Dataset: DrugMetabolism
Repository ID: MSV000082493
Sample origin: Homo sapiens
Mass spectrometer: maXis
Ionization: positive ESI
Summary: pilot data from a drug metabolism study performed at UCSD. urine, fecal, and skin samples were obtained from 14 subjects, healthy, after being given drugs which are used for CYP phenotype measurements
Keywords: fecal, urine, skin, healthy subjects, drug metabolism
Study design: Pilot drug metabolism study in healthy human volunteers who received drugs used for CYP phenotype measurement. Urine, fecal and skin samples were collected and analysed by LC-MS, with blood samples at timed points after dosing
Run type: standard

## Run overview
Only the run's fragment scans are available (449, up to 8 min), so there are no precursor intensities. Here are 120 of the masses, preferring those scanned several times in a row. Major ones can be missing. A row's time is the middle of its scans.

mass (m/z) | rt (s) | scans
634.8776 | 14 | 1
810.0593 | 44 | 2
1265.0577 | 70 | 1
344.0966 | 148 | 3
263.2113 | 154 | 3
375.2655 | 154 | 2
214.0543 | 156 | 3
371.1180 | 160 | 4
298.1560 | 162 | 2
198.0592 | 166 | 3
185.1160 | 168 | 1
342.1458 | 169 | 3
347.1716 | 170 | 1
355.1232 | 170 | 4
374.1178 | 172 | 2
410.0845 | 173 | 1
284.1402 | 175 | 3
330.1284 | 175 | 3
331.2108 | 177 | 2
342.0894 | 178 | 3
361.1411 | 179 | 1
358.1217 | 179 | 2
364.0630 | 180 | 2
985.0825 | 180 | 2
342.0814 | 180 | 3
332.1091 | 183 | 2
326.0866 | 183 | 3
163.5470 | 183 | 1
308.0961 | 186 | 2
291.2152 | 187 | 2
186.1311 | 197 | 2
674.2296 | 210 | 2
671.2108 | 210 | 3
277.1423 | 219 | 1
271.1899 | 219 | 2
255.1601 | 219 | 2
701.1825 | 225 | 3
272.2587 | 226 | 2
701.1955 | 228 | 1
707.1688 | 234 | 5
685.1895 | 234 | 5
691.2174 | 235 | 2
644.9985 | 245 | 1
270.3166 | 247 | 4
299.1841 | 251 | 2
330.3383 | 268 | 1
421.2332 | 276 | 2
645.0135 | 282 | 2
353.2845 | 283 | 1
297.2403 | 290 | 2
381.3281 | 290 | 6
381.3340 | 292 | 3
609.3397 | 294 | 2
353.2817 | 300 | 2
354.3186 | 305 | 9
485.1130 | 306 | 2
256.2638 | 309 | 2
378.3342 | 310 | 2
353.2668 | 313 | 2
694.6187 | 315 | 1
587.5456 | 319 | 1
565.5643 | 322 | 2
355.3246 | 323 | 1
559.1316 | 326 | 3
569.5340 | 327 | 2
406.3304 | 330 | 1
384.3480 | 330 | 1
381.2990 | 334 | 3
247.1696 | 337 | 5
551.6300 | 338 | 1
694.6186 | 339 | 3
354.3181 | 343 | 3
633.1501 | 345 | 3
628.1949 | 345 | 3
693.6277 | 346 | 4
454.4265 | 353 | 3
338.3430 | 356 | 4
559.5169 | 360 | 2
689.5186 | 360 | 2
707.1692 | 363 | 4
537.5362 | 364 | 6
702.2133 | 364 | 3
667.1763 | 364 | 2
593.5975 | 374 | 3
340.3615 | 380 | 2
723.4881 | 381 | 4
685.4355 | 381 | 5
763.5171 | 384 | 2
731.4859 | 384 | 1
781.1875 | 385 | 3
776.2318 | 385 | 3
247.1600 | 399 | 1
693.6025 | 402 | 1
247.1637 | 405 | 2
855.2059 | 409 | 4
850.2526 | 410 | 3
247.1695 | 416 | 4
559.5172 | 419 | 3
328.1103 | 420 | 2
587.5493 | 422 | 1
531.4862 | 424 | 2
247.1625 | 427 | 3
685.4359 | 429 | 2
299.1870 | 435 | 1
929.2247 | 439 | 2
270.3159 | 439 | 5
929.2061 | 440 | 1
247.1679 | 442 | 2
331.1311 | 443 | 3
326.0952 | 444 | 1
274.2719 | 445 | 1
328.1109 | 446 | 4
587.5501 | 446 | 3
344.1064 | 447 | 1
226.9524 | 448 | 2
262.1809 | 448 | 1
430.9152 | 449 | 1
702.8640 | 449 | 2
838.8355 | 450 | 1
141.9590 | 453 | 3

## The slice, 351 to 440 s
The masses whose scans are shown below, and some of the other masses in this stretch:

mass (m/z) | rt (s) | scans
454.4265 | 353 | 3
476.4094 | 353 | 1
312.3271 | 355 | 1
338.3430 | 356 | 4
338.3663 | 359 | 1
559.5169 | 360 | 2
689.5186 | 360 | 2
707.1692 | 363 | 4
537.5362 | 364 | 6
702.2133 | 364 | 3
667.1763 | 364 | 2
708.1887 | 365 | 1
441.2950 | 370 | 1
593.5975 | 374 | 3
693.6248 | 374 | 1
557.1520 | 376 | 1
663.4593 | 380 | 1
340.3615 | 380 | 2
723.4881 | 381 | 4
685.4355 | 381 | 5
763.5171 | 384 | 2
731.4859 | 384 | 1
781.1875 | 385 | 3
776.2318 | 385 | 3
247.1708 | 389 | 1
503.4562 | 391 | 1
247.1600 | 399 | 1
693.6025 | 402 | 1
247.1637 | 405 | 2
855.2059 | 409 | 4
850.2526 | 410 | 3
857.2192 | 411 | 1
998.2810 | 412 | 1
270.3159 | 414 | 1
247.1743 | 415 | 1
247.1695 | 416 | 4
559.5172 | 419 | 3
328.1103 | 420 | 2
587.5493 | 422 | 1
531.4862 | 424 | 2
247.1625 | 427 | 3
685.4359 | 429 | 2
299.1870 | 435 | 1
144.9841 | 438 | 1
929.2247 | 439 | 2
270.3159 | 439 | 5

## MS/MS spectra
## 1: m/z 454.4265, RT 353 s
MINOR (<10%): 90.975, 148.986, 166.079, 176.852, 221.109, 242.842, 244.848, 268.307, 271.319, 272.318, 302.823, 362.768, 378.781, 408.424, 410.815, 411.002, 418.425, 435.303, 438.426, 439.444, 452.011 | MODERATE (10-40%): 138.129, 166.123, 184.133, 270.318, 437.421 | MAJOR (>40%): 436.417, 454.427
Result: Tentatively 10-(octadecylamino)-10-oxodecanoic acid, CCCCCCCCCCCCCCCCCCNC(=O)CCCCCCCCC(=O)O or a related isomer (C28H55NO3, [M+H]+).
Fragment ions: m/z 138.129 C9H16N+; m/z 166.123 C10H16NO+; m/z 184.133 C10H18NO2+; m/z 436.417 C28H54NO2+ loss of H2O; m/z 454.427 C28H56NO3+ (precursor)

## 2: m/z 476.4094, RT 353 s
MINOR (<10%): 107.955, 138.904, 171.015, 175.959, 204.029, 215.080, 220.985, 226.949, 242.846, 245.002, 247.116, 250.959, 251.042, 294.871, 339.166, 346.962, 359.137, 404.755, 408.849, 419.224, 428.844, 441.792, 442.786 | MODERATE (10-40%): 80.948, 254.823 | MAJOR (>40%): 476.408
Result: Appears at about the same time as scan 1, and together they fit one molecule, C28H55NO3, as [M+H]+ there and [M+Na]+ here. That would make the ion C28H55NNaO3+.

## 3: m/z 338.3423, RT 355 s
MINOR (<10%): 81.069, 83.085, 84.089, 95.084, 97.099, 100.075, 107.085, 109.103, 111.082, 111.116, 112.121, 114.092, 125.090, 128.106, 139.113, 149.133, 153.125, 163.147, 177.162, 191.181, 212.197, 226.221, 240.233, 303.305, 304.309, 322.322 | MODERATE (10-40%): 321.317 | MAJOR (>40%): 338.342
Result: A weak lead: FA 22:1 amide, C22H43NO, [M+H]+.
Fragment ions: m/z 81.069 C6H9+; m/z 83.085 C6H11+; m/z 95.084 C7H11+; m/z 97.099 C7H13+; m/z 100.075 C5H10NO+; m/z 107.085 C8H11+; m/z 111.116 C8H15+; m/z 114.092 C6H12NO+; m/z 128.106 C7H14NO+; m/z 149.133 C11H17+; m/z 153.125 C10H17O+; m/z 163.147 C12H19+; m/z 177.162 C13H21+; m/z 240.233 C15H30NO+ loss of C7H14; m/z 303.305 C22H39+ loss of H2O + NH3; m/z 321.317 C22H41O+ loss of NH3; m/z 338.342 C22H44NO+ (precursor)

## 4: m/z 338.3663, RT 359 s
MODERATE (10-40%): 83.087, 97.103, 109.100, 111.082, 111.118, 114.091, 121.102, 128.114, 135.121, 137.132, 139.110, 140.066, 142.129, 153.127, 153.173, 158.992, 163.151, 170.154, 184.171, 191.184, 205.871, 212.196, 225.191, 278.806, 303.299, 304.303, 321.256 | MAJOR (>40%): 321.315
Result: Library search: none. Formula: undetermined. Fragments with one fitting formula: 137.132 C10H17+, 121.102 C9H13+, 83.087 C6H11+.

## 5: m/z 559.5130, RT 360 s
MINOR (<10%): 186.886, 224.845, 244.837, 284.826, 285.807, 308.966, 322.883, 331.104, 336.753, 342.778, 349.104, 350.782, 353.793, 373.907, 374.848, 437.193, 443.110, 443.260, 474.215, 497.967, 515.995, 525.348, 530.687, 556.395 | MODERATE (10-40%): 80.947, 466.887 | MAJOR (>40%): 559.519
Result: Ion formula probably C34H68N2NaO2+. Another ion of the same compound would help confirm this.

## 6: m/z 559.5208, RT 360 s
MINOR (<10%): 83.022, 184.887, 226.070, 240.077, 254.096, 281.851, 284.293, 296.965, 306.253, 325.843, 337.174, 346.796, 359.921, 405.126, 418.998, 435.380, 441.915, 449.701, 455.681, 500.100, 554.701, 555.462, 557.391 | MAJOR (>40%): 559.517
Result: Ion formula probably C34H68N2NaO2+. Another ion of the same compound would help confirm this.

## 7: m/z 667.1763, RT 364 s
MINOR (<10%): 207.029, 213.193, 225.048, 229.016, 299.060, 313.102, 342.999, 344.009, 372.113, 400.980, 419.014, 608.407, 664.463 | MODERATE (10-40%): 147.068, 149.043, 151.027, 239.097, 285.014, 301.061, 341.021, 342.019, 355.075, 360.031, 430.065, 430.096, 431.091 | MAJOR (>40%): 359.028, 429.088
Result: Reads as siloxane background ion. A better scan would help confirm this.

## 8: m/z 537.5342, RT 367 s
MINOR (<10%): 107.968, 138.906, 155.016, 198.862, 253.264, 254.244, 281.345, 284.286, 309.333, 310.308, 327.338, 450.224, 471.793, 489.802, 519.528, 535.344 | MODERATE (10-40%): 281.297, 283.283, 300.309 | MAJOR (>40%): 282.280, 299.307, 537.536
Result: Tentatively N-[2-(hexadecanoylamino)ethyl]hexadecanamide, CCCCCCCCCCCCCCCC(=O)NCCNC(=O)CCCCCCCCCCCCCCC or a related isomer (C34H68N2O2, [M+H]+).
Fragment ions: m/z 282.280 C18H36NO+; m/z 299.307 C18H39N2O+; m/z 537.536 C34H69N2O2+ (precursor)

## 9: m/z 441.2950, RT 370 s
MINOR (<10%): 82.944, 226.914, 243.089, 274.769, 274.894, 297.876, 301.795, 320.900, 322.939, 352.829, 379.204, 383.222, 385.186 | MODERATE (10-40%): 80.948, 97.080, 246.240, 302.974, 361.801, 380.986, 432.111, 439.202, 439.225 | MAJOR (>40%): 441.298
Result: Ion formula C26H42NaO4+; adduct and structure open. Another ion of the same compound would help confirm this.

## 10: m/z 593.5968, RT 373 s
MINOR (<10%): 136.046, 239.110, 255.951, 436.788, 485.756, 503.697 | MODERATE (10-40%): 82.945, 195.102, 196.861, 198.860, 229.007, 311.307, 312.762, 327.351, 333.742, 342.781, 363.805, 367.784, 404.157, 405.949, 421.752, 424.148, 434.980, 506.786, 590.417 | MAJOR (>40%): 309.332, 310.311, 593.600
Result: Ion formula probably C38H77N2O2+. Much of the strong signal is not assigned to this ion.

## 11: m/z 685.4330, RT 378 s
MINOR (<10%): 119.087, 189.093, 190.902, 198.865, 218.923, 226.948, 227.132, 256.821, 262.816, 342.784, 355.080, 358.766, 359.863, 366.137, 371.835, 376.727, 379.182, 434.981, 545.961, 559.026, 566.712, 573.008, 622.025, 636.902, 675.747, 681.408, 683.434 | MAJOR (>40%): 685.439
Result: Ion formula C42H63NaO4P+; adduct and structure open. Another ion of the same compound would help confirm this.

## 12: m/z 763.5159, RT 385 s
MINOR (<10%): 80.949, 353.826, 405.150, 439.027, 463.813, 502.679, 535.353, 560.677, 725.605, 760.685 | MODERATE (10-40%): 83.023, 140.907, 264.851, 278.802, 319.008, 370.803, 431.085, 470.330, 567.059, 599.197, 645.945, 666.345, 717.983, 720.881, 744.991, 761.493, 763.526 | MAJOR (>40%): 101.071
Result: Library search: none. Formula: undetermined. Fragments with one fitting formula: 101.071 C4H9N2O+, 83.023 C3H3N2O+.

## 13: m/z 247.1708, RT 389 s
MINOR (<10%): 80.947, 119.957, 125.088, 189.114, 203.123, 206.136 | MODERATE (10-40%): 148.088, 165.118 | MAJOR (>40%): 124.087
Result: Ion formula probably C16H23O2+.

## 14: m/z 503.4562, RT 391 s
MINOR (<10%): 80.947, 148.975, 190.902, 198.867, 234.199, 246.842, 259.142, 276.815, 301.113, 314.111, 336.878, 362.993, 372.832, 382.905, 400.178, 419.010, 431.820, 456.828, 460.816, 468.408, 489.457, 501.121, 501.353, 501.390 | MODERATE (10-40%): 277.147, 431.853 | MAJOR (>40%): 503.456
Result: Ion formula C30H60N2NaO2+; adduct and structure open. Another ion of the same compound would help confirm this.

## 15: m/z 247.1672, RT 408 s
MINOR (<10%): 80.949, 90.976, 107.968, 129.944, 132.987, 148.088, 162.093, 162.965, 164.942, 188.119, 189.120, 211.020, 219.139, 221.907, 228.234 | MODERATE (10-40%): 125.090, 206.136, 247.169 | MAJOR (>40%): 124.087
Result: Ion formula probably C12H19N6+. A better scan would help confirm this.
Fragment ions: m/z 124.087 C6H10N3+; m/z 148.088 C8H10N3+ loss of C4H9N3

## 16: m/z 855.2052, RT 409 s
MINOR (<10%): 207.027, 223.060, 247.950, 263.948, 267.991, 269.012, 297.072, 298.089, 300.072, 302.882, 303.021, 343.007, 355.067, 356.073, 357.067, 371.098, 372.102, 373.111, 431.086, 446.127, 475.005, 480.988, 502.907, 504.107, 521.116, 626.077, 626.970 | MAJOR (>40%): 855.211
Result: Ion formula probably C42H40NaO18+. A better scan would help confirm this.
Fragment ions: m/z 223.060 C11H11O5+; m/z 371.098 C16H19O10+; m/z 855.211 C42H40NaO18+ (precursor)

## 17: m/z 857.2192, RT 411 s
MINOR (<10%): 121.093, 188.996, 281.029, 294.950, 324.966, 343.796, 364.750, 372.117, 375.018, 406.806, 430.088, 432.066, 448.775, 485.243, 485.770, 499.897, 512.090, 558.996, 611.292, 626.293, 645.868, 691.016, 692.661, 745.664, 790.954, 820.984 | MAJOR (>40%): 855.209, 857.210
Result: Ion formula probably C42H40NaO18+. The selected precursor is its M+2 isotope peak.

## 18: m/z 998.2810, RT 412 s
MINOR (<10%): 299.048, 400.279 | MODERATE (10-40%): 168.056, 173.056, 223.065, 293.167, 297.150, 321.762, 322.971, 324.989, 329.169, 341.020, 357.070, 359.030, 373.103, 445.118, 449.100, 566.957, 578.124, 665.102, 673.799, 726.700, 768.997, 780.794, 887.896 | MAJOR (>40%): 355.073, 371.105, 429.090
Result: Reads as siloxane background ion. A better scan would help confirm this.

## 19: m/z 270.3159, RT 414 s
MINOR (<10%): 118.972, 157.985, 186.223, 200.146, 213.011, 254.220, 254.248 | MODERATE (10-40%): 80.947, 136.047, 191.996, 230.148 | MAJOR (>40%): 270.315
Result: Ion formula probably C18H40N+.

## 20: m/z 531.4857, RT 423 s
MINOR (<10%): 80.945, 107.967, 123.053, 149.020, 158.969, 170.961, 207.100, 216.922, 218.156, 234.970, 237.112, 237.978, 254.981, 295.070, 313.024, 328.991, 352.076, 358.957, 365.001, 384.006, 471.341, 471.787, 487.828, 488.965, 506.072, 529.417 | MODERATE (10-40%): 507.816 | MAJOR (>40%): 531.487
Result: Ion formula C32H64N2NaO2+; adduct and structure open. Another ion of the same compound would help confirm this.

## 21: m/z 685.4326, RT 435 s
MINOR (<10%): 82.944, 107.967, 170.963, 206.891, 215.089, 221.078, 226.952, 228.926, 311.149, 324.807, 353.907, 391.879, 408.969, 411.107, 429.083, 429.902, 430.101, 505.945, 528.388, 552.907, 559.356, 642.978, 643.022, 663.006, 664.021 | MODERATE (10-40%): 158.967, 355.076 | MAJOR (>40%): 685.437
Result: Ion formula probably C42H63NaO4P+. Another ion of the same compound would help confirm this.

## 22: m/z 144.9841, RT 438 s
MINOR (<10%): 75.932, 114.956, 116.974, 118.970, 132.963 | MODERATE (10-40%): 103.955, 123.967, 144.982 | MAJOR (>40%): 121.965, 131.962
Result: Ion formula probably C5H2N2NaS+. A better scan would help confirm this. Much of the strong signal is not assigned to this ion.

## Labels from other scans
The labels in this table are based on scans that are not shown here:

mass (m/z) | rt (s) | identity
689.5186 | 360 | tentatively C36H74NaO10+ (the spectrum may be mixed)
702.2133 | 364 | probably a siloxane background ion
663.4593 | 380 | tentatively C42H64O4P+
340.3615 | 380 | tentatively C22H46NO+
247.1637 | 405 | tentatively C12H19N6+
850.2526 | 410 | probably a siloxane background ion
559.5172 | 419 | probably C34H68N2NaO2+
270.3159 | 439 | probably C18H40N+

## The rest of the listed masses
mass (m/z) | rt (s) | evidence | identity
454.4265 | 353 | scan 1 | tentatively 10-(octadecylamino)-10-oxodecanoic acid or an isomer, C28H55NO3 [M+H]+, usually a lab contaminant
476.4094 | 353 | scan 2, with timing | probably [M+Na]+ of the molecule that gives 454.4265 (tentatively 10-(octadecylamino)-10-oxodecanoic acid or an isomer), usually a lab contaminant
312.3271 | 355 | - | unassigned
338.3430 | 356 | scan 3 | tentatively FA 22:1 amide, C22H43NO [M+H]+, usually a lab contaminant
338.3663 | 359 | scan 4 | unassigned
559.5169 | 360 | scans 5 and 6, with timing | probably [M+Na]+ of the molecule that gives 537.5362 (tentatively N-[2-(hexadecanoylamino)ethyl]hexadecanamide or an isomer), usually a lab contaminant
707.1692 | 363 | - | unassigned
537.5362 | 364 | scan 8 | tentatively N-[2-(hexadecanoylamino)ethyl]hexadecanamide or an isomer, C34H68N2O2 [M+H]+, usually a lab contaminant
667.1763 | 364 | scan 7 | probably a siloxane background ion
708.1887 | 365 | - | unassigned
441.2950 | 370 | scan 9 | probably C26H42NaO4+
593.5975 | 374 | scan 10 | tentatively C38H77N2O2+ (the spectrum may be mixed)
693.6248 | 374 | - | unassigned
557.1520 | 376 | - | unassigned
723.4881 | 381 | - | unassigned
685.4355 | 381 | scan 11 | probably C42H63NaO4P+
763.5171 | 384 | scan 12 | unassigned
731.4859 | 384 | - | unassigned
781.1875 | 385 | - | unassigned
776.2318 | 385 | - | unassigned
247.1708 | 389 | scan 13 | tentatively C16H23O2+
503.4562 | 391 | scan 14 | probably C30H60N2NaO2+
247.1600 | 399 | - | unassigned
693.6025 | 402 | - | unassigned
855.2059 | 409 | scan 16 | tentatively C42H40NaO18+
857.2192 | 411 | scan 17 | perhaps an isotope peak of C42H40NaO18+
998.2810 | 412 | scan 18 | probably a siloxane background ion
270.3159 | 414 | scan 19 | tentatively C18H40N+
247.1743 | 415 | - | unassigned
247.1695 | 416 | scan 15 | tentatively C12H19N6+
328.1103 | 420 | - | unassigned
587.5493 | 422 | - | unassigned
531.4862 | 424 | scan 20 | probably C32H64N2NaO2+
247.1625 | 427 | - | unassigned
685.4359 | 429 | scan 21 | tentatively C42H63NaO4P+
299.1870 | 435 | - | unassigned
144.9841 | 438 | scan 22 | tentatively C5H2N2NaS+ (the spectrum may be mixed)
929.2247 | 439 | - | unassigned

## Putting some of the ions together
- At 353 s, 2 masses probably come from one molecule, tentatively 10-(octadecylamino)-10-oxodecanoic acid or an isomer (C28H55NO3), usually a lab contaminant: 454.4265 [M+H]+ and 476.4094 [M+Na]+.
- At 364 s, 2 masses probably come from one molecule, tentatively N-[2-(hexadecanoylamino)ethyl]hexadecanamide or an isomer (C34H68N2O2), usually a lab contaminant: 537.5362 [M+H]+ and 559.5169 [M+Na]+.